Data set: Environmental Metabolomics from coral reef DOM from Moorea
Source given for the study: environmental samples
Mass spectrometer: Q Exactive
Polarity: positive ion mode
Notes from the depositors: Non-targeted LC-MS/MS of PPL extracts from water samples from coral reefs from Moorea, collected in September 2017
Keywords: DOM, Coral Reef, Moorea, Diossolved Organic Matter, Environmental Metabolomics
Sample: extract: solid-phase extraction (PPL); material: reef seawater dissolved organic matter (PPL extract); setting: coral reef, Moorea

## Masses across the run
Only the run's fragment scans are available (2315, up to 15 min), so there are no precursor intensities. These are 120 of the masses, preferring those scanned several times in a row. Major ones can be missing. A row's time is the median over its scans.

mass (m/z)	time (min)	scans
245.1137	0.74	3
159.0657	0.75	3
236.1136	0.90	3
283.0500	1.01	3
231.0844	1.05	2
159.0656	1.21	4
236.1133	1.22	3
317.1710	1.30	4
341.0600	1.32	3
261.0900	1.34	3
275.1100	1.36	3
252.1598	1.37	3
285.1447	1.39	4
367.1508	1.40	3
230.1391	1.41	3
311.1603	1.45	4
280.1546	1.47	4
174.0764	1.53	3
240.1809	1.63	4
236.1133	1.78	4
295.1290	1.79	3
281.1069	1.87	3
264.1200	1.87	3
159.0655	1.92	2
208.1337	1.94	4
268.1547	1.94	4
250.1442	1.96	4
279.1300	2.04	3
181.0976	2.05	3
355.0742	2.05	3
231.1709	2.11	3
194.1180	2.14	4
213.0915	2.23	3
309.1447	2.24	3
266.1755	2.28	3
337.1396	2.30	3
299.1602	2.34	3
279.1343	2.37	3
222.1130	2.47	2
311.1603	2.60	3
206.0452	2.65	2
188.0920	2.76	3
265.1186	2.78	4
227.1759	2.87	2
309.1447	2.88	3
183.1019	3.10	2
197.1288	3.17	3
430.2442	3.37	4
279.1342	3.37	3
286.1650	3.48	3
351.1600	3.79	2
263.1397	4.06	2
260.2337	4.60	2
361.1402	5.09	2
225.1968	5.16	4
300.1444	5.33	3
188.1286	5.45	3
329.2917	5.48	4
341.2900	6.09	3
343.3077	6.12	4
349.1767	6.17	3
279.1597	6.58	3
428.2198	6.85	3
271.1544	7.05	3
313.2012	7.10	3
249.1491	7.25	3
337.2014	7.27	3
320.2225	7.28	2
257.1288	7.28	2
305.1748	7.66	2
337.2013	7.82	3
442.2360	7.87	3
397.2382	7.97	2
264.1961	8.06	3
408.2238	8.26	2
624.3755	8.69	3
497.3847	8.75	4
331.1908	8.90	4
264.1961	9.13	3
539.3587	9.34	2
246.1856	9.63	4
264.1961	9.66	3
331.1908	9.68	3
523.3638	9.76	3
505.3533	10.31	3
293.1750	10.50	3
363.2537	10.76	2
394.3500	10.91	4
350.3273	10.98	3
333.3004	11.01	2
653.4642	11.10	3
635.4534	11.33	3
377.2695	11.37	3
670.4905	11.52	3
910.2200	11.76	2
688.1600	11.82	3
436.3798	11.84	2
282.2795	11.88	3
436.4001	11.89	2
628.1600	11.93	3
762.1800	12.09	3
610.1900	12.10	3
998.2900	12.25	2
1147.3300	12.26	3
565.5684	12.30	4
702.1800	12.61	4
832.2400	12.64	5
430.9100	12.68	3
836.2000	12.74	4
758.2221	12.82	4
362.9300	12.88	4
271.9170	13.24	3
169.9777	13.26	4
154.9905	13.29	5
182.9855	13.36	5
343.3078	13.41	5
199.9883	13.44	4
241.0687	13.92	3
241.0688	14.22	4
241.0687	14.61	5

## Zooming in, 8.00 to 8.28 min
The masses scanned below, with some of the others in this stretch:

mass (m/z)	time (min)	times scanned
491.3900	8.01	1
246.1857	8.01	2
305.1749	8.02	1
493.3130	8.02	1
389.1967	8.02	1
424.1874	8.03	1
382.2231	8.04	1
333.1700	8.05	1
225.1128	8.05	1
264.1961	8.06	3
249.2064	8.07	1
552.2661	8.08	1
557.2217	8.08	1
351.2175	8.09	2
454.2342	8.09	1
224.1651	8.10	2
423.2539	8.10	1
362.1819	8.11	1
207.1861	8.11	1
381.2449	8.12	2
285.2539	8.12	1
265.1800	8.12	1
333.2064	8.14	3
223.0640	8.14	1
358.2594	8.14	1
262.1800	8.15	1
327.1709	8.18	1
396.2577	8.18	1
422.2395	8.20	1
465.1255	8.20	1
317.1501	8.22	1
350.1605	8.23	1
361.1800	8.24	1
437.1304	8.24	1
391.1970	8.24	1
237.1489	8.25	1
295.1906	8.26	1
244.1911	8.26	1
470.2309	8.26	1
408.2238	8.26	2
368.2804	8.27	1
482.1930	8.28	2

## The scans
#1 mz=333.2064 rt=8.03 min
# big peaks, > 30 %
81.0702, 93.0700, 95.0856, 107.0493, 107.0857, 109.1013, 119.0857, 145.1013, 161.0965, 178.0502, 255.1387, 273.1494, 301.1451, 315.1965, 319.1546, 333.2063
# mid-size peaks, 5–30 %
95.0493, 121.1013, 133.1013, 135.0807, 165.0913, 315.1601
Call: C20H29O4+; most likely C20H28O4 as [M+H]+. No structure assigned.
Annotated peaks: 81.0702 = C6H9+ | 93.0700 = C7H9+ | 95.0493 = C6H7O+ | 95.0856 = C7H11+ | 107.0493 = C7H7O+ | 107.0857 = C8H11+ | 109.1013 = C8H13+ | 119.0857 = C9H11+ | 121.1013 = C9H13+ | 133.1013 = C10H13+ | 135.0807 = C9H11O+ | 145.1013 = C11H13+ | 161.0965 = C11H13O+ | 165.0913 = C10H13O2+ | 255.1387 = C17H19O2+ | 273.1494 = C17H21O3+ | 315.1965 = C20H27O3+ | 333.2063 = precursor

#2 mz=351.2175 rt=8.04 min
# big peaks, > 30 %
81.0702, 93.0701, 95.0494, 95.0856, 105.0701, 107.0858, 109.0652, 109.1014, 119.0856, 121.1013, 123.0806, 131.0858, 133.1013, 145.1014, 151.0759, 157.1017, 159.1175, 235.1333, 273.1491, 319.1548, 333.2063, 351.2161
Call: Composition C20H31O5+; not identified further.
Annotated peaks: 81.0702 = C6H9+ | 93.0701 = C7H9+ | 95.0494 = C6H7O+ | 95.0856 = C7H11+ | 105.0701 = C8H9+ | 107.0858 = C8H11+ | 109.0652 = C7H9O+ | 109.1014 = C8H13+ | 119.0856 = C9H11+ | 121.1013 = C9H13+ | 123.0806 = C8H11O+ | 131.0858 = C10H11+ | 133.1013 = C10H13+ | 145.1014 = C11H13+ | 151.0759 = C9H11O2+ | 157.1017 = C12H13+ | 159.1175 = C12H15+ | 235.1333 = C14H19O3+ | 273.1491 = C17H21O3+ | 333.2063 = C20H29O4+ | 351.2161 = precursor

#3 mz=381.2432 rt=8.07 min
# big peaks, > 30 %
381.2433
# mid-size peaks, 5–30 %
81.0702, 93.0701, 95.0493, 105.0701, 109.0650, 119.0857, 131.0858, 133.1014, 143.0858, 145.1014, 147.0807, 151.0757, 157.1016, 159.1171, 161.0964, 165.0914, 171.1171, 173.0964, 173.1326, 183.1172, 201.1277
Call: Composition C25H33O3+; not identified further.
Annotated peaks: 81.0702 = C6H9+ | 93.0701 = C7H9+ | 95.0493 = C6H7O+ | 105.0701 = C8H9+ | 109.0650 = C7H9O+ | 119.0857 = C9H11+ | 131.0858 = C10H11+ | 133.1014 = C10H13+ | 143.0858 = C11H11+ | 145.1014 = C11H13+ | 147.0807 = C10H11O+ | 151.0757 = C9H11O2+ | 157.1016 = C12H13+ | 159.1171 = C12H15+ | 161.0964 = C11H13O+ | 165.0914 = C10H13O2+ | 171.1171 = C13H15+ | 173.0964 = C12H13O+ | 173.1326 = C13H17+ | 183.1172 = C14H15+ | 201.1277 = C14H17O+ | 381.2433 = precursor

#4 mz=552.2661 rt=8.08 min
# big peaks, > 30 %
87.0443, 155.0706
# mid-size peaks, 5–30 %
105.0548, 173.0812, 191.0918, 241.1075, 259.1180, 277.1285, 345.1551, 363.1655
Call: Likely CC(O)CC(=O)OC(C)CC(=O)OC(C)CC(=O)OC(C)CC(=O)OC(C)CC(=O)OC(C)CC(=O)O (C24H38O13, [M+NH4]+). Class: Carboxylic acids and derivatives.
Possible structures for C24H38O13 [M+NH4]+ (probability): CC(O)CC(=O)OC(C)CC(=O)OC(C)CC(=O)OC(C)CC(=O)OC(C)CC(=O)OC(C)CC(=O)O (0.76) | other (0.24)
Annotated peaks: 87.0443 = C4H7O2+ | 105.0548 = C4H9O3+ | 155.0706 = C8H11O3+ | 173.0812 = C8H13O4+ | 191.0918 = C8H15O5+ | 241.1075 = C12H17O5+ | 259.1180 = C12H19O6+ | 277.1285 = C12H21O7+ | 345.1551 = C16H25O8+ | 363.1655 = C16H27O9+

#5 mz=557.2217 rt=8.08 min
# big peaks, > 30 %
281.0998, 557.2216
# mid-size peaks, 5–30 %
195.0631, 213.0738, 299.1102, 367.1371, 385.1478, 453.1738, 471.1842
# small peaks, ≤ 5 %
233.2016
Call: Elutes with scan 4, and the two masses fit one molecule, C24H38O13, as [M+NH4]+ there and [M+Na]+ here. Likely CC(O)CC(=O)OC(C)CC(=O)OC(C)CC(=O)OC(C)CC(=O)OC(C)CC(=O)OC(C)CC(=O)O (C24H38O13, [M+Na]+). Class: Carboxylic acids and derivatives.
Possible structures for C24H38O13 [M+Na]+ (probability): CC(O)CC(=O)OC(C)CC(=O)OC(C)CC(=O)OC(C)CC(=O)OC(C)CC(=O)OC(C)CC(=O)O (0.79) | other (0.21)
Annotated peaks: 195.0631 = C8H12NaO4+ | 213.0738 = C8H14NaO5+ | 281.0998 = C12H18NaO6+ | 299.1102 = C12H20NaO7+ | 367.1371 = C16H24NaO8+ | 385.1478 = C16H26NaO9+ | 453.1738 = C20H30NaO10+ | 471.1842 = C20H32NaO11+ | 557.2216 = precursor

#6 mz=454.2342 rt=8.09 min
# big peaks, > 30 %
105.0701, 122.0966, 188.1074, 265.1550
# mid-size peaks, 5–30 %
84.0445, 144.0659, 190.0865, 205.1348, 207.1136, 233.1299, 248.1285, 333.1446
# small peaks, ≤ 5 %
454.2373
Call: Tentative formulas, best first: C25H32N3O5+ 0.70. Top candidate: [M+H]+ of C25H31N3O5. Under C25H32N3O5+: fragment formulas: 333.1446 C17H21N2O5+, 265.1550 C14H21N2O3+, 248.1285 C14H18NO3+, 233.1299 C13H17N2O2+, 207.1136 C11H15N2O2+, 205.1348 C12H17N2O+, 190.0865 C11H12NO2+, 188.1074 C12H14NO+, 144.0659 C6H10NO3+, 122.0966 C8H12N+, 105.0701 C8H9+, 84.0445 C4H6NO+.

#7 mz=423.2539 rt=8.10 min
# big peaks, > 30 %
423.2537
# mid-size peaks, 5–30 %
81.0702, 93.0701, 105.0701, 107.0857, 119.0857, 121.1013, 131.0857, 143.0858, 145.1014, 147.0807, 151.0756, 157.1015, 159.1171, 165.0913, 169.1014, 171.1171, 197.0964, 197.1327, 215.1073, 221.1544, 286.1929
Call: Composition C27H35O4+; not identified further.
Annotated peaks: 81.0702 = C6H9+ | 93.0701 = C7H9+ | 105.0701 = C8H9+ | 107.0857 = C8H11+ | 119.0857 = C9H11+ | 121.1013 = C9H13+ | 131.0857 = C10H11+ | 143.0858 = C11H11+ | 145.1014 = C11H13+ | 147.0807 = C10H11O+ | 151.0756 = C9H11O2+ | 157.1015 = C12H13+ | 159.1171 = C12H15+ | 165.0913 = C10H13O2+ | 169.1014 = C13H13+ | 171.1171 = C13H15+ | 197.0964 = C14H13O+ | 197.1327 = C15H17+ | 215.1073 = C14H15O2+ | 221.1544 = C14H21O2+ | 286.1929 = C19H26O2+• | 423.2537 = precursor

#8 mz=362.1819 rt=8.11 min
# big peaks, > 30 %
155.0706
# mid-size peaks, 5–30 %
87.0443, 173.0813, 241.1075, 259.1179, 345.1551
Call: Tentatively CC1CC(=O)OC(C)CC(=O)OC(C)CC(=O)OC(C)CC(=O)O1 (C16H24O8, [M+NH4]+).
Possible structures for C16H24O8 [M+NH4]+ (probability): CC1CC(=O)OC(C)CC(=O)OC(C)CC(=O)OC(C)CC(=O)O1 (0.60) | other (0.40)
Annotated peaks: 87.0443 = C4H7O2+ | 155.0706 = C8H11O3+ | 173.0813 = C8H13O4+ | 241.1075 = C12H17O5+ | 259.1179 = C12H19O6+ | 345.1551 = C16H25O8+

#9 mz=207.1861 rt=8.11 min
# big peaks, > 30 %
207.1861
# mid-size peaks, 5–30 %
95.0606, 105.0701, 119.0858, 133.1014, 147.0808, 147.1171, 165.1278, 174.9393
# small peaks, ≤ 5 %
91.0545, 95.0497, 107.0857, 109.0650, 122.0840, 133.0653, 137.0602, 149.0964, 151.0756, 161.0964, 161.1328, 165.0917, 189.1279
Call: Best ion formula, uncertain: C13H23N2+. Another ion of the same compound would help confirm this.

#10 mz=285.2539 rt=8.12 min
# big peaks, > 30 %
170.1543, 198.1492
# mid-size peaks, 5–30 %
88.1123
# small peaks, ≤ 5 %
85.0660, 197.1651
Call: Tentatively N,N'-dipentylhexanediamide, CCCCCNC(=O)CCCCC(=O)NCCCCC (C16H32N2O2, [M+H]+). Class: Fatty Acyls.
Possible structures for C16H32N2O2 [M+H]+ (probability): N,N'-dipentylhexanediamide, CCCCCNC(=O)CCCCC(=O)NCCCCC (0.57) | N,N'-bis(3-methylbutyl)hexanediamide, CC(C)CCNC(=O)CCCCC(=O)NCCC(C)C (0.06) | other (0.37)
Annotated peaks: 88.1123 = C5H14N+ | 170.1543 = C10H20NO+ | 197.1651 = C11H21N2O+ | 198.1492 = C11H20NO2+

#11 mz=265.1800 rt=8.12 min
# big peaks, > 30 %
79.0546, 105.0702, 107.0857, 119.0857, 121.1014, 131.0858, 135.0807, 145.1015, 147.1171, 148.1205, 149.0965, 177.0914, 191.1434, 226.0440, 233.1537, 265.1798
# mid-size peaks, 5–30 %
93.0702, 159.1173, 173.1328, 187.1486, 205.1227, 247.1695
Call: Best ion formula, uncertain: C16H25O3+.
Annotated peaks: 79.0546 = C6H7+ | 93.0702 = C7H9+ | 105.0702 = C8H9+ | 107.0857 = C8H11+ | 119.0857 = C9H11+ | 121.1014 = C9H13+ | 131.0858 = C10H11+ | 135.0807 = C9H11O+ | 145.1015 = C11H13+ | 147.1171 = C11H15+ | 149.0965 = C10H13O+ | 159.1173 = C12H15+ | 173.1328 = C13H17+ | 177.0914 = C11H13O2+ | 187.1486 = C14H19+ | 191.1434 = C13H19O+ | 205.1227 = C13H17O2+ | 233.1537 = C15H21O2+ | 247.1695 = C16H23O2+ | 265.1798 = precursor

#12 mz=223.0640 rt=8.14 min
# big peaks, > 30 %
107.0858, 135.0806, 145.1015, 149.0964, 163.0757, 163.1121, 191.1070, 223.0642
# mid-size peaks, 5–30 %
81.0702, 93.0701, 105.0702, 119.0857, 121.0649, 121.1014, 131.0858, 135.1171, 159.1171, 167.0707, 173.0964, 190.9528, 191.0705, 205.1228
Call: By mass alone: 135.0806 C9H11O+, 131.0858 C10H11+, 121.0649 C8H9O+, 119.0857 C9H11+, 107.0858 C8H11+, 105.0702 C8H9+, 93.0701 C7H9+, 81.0702 C6H9+.

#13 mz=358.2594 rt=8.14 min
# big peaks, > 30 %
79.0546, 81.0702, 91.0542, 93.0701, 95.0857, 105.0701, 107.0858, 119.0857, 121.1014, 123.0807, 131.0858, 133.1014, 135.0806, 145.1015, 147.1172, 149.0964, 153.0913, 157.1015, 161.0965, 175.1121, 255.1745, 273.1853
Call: Composition C19H36NO5+; not identified further.
Annotated peaks: 79.0546 = C6H7+ | 81.0702 = C6H9+ | 91.0542 = C7H7+ | 93.0701 = C7H9+ | 95.0857 = C7H11+ | 105.0701 = C8H9+ | 107.0858 = C8H11+ | 119.0857 = C9H11+ | 121.1014 = C9H13+ | 123.0807 = C8H11O+ | 131.0858 = C10H11+ | 133.1014 = C10H13+ | 135.0806 = C9H11O+ | 145.1015 = C11H13+ | 147.1172 = C11H15+ | 149.0964 = C10H13O+ | 153.0913 = C9H13O2+ | 157.1015 = C12H13+ | 161.0965 = C11H13O+ | 175.1121 = C12H15O+ | 255.1745 = C18H23O+ | 273.1853 = C18H25O2+

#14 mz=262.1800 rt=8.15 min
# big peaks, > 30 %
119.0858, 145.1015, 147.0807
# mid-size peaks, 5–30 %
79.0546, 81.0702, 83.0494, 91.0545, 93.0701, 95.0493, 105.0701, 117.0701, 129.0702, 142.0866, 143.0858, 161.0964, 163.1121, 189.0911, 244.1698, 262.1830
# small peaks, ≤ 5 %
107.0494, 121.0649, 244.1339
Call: Composition C16H24NO2+; not identified further.
Annotated peaks: 79.0546 = C6H7+ | 81.0702 = C6H9+ | 83.0494 = C5H7O+ | 91.0545 = C7H7+ | 93.0701 = C7H9+ | 95.0493 = C6H7O+ | 105.0701 = C8H9+ | 107.0494 = C7H7O+ | 117.0701 = C9H9+ | 119.0858 = C9H11+ | 121.0649 = C8H9O+ | 129.0702 = C10H9+ | 142.0866 = C7H12NO2+ | 143.0858 = C11H11+ | 145.1015 = C11H13+ | 147.0807 = C10H11O+ | 161.0964 = C11H13O+ | 163.1121 = C11H15O+ | 189.0911 = C12H13O2+ | 244.1698 = C16H22NO+ | 262.1830 = precursor

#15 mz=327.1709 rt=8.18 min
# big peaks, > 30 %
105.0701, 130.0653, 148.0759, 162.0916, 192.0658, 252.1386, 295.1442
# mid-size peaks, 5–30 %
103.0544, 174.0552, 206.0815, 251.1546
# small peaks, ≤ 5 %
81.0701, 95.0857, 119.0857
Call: [M+H]+ of C19H22N2O3; a weak lead is COC(=O)NCCc1ccccc1C(=O)NCCc1ccccc1 or something close to it. Class: Benzene and substituted derivatives.
Possible structures for C19H22N2O3 [M+H]+ (probability): COC(=O)NCCc1ccccc1C(=O)NCCc1ccccc1 (0.37) | other (0.63)
Annotated peaks: 81.0701 = C6H9+ | 95.0857 = C7H11+ | 103.0544 = C8H7+ | 105.0701 = C8H9+ | 119.0857 = C9H11+ | 130.0653 = C9H8N+ | 148.0759 = C9H10NO+ | 162.0916 = C10H12NO+ | 174.0552 = C10H8NO2+ | 192.0658 = C10H10NO3+ | 206.0815 = C11H12NO3+ | 251.1546 = C17H19N2+ | 252.1386 = C17H18NO+ | 295.1442 = C18H19N2O2+

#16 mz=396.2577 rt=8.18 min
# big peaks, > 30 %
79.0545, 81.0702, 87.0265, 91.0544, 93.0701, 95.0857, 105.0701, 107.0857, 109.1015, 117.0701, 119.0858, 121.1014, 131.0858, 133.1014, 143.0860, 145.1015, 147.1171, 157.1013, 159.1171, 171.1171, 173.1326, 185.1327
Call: Best ion formula, uncertain: C22H38NO3S+.
Annotated peaks: 79.0545 = C6H7+ | 81.0702 = C6H9+ | 87.0265 = C4H7S+ | 91.0544 = C7H7+ | 93.0701 = C7H9+ | 95.0857 = C7H11+ | 105.0701 = C8H9+ | 107.0857 = C8H11+ | 109.1015 = C8H13+ | 117.0701 = C9H9+ | 119.0858 = C9H11+ | 121.1014 = C9H13+ | 131.0858 = C10H11+ | 133.1014 = C10H13+ | 143.0860 = C11H11+ | 145.1015 = C11H13+ | 147.1171 = C11H15+ | 157.1013 = C12H13+ | 159.1171 = C12H15+ | 171.1171 = C13H15+ | 173.1326 = C13H17+ | 185.1327 = C14H17+

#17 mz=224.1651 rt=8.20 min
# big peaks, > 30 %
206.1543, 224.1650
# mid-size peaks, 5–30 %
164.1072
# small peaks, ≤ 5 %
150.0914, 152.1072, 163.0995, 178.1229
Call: C13H22NO2+; most likely C13H21NO2 as [M+H]+. No structure assigned.
Annotated peaks: 150.0914 = C9H12NO+ | 152.1072 = C9H14NO+ | 164.1072 = C10H14NO+ | 178.1229 = C11H16NO+ | 206.1543 = C13H20NO+ | 224.1650 = precursor

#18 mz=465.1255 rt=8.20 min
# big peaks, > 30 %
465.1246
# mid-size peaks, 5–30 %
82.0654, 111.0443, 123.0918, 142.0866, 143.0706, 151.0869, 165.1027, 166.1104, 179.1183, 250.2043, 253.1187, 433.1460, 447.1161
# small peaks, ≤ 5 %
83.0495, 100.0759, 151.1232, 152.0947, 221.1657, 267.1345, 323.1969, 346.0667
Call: Tentative formulas, best first: C22H26ClN2O5S+ 0.41; C19H21N4O10+ 0.15. Mass differences fit H2O to 447.1161. By mass alone: 165.1027 C9H13N2O+, 151.1232 C9H15N2+, 151.0869 C8H11N2O+, 143.0706 C7H11O3+, 142.0866 C7H12NO2+, 123.0918 C7H11N2+, 111.0443 C6H7O2+, 100.0759 C5H10NO+, 83.0495 C5H7O+, 82.0654 C5H8N+.

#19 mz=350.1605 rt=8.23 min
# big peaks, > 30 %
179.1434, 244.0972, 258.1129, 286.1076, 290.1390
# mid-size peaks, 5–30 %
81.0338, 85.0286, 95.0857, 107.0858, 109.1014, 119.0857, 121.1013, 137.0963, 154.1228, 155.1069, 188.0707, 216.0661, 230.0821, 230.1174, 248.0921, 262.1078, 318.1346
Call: Composition C18H24NO6+; not identified further.
Annotated peaks: 81.0338 = C5H5O+ | 85.0286 = C4H5O2+ | 95.0857 = C7H11+ | 107.0858 = C8H11+ | 109.1014 = C8H13+ | 119.0857 = C9H11+ | 121.1013 = C9H13+ | 137.0963 = C9H13O+ | 154.1228 = C9H16NO+ | 155.1069 = C9H15O2+ | 179.1434 = C12H19O+ | 188.0707 = C11H10NO2+ | 216.0661 = C12H10NO3+ | 230.0821 = C13H12NO3+ | 230.1174 = C14H16NO2+ | 244.0972 = C14H14NO3+ | 248.0921 = C13H14NO4+ | 258.1129 = C15H16NO3+ | 262.1078 = C14H16NO4+ | 286.1076 = C16H16NO4+ | 290.1390 = C16H20NO4+ | 318.1346 = C17H20NO5+

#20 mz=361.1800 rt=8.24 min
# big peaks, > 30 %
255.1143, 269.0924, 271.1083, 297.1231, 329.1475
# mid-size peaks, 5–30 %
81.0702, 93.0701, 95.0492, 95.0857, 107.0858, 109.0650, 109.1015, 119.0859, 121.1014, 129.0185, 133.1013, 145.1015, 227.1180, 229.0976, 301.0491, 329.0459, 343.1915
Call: By mass alone: 145.1015 C11H13+, 133.1013 C10H13+, 129.0185 C5H5O4+, 121.1014 C9H13+, 119.0859 C9H11+, 109.1015 C8H13+, 109.0650 C7H9O+, 107.0858 C8H11+, 95.0857 C7H11+, 95.0492 C6H7O+, 93.0701 C7H9+, 81.0702 C6H9+.

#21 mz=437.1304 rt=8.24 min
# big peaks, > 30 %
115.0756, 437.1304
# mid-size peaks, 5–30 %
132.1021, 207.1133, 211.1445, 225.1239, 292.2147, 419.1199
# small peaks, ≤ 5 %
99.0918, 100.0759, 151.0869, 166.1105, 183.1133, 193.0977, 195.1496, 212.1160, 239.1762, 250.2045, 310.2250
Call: Tentative formulas, best first: C21H26ClN2O4S+ 0.57; C18H21N4O9+ 0.14. Top candidate: [M+H]+ of C21H25ClN2O4S. Under C21H26ClN2O4S+: assigned ions: 419.1199 C21H24ClN2O3S+, 239.1762 C13H23N2O2+, 225.1239 C11H17N2O3+, 211.1445 C11H19N2O2+, 207.1133 C11H15N2O2+, 195.1496 C11H19N2O+, 193.0977 C10H13N2O2+, 183.1133 C9H15N2O2+, 151.0869 C8H11N2O+, 132.1021 C6H14NO2+, 115.0756 C6H11O2+, 100.0759 C5H10NO+, 99.0918 C5H11N2+. Mass differences fit H2O to 419.1199.

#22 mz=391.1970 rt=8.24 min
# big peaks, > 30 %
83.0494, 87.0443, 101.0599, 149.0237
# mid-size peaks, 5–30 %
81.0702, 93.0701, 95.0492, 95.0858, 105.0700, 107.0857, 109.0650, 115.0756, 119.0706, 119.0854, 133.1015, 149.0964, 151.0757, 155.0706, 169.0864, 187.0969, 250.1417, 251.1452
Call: C18H31O9+; most likely C18H30O9 as [M+H]+. No structure assigned. Class: Carboxylic acids and derivatives.
Annotated peaks: 81.0702 = C6H9+ | 83.0494 = C5H7O+ | 87.0443 = C4H7O2+ | 93.0701 = C7H9+ | 95.0492 = C6H7O+ | 95.0858 = C7H11+ | 101.0599 = C5H9O2+ | 105.0700 = C8H9+ | 107.0857 = C8H11+ | 109.0650 = C7H9O+ | 115.0756 = C6H11O2+ | 119.0706 = C5H11O3+ | 119.0854 = C9H11+ | 133.1015 = C10H13+ | 149.0237 = C8H5O3+ | 149.0964 = C10H13O+ | 151.0757 = C9H11O2+ | 155.0706 = C8H11O3+ | 169.0864 = C9H13O3+ | 187.0969 = C9H15O4+

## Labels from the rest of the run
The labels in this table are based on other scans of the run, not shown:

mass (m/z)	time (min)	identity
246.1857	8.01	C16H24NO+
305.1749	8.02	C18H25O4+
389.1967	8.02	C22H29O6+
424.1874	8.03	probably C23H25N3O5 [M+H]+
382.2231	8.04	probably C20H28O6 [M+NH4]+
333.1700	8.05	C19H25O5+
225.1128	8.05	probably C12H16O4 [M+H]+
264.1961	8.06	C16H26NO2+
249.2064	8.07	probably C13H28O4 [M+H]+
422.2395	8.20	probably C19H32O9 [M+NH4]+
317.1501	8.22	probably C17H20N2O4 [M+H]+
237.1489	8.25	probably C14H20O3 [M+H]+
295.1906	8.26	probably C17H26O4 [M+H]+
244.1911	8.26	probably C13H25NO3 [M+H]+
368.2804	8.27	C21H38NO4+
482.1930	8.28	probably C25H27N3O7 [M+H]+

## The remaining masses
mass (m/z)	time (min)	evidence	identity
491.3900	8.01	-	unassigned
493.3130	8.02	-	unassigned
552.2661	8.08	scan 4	likely CC(O)CC(=O)OC(C)CC(=O)OC(C)CC(=O)OC(C)CC(=O)OC(C)CC(=O)OC(C)CC(=O)O, C24H38O13 [M+NH4]+, usually a lab contaminant
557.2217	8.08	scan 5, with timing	probably [M+Na]+ of the molecule that gives 552.2661 (C24H38O13), usually a lab contaminant
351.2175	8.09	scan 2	C20H31O5+
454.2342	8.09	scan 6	unassigned
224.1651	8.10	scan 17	probably C13H21NO2 [M+H]+
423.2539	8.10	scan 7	C27H35O4+
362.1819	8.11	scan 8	tentatively CC1CC(=O)OC(C)CC(=O)OC(C)CC(=O)OC(C)CC(=O)O1, C16H24O8 [M+NH4]+
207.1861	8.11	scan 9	tentatively C13H23N2+
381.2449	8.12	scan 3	C25H33O3+
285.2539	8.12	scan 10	tentatively N,N'-dipentylhexanediamide, C16H32N2O2 [M+H]+, usually a lab contaminant
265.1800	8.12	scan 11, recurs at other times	tentatively C16H25O3+ (perhaps background, or a peak's tail)
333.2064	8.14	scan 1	probably C20H28O4 [M+H]+
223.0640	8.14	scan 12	unassigned
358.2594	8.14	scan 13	C19H36NO5+
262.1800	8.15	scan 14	C16H24NO2+
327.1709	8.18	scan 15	tentatively COC(=O)NCCc1ccccc1C(=O)NCCc1ccccc1 or an isomer, C19H22N2O3 [M+H]+
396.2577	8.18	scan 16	tentatively C22H38NO3S+
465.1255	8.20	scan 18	unassigned
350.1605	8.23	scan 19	C18H24NO6+
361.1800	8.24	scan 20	unassigned
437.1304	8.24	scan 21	unassigned
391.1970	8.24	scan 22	probably C18H30O9 [M+H]+
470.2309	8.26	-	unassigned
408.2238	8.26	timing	probably [M+NH4]+ of the molecule that gives 391.1970 (C18H30O9)

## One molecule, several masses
- At 8.08 min, 2 masses probably come from one molecule, likely CC(O)CC(=O)OC(C)CC(=O)OC(C)CC(=O)OC(C)CC(=O)OC(C)CC(=O)OC(C)CC(=O)O (C24H38O13), usually a lab contaminant: 552.2661 [M+NH4]+ and 557.2217 [M+Na]+.
- At 8.24 min, 2 masses probably come from one molecule, C18H30O9: 391.1970 [M+H]+ and 408.2238 [M+NH4]+.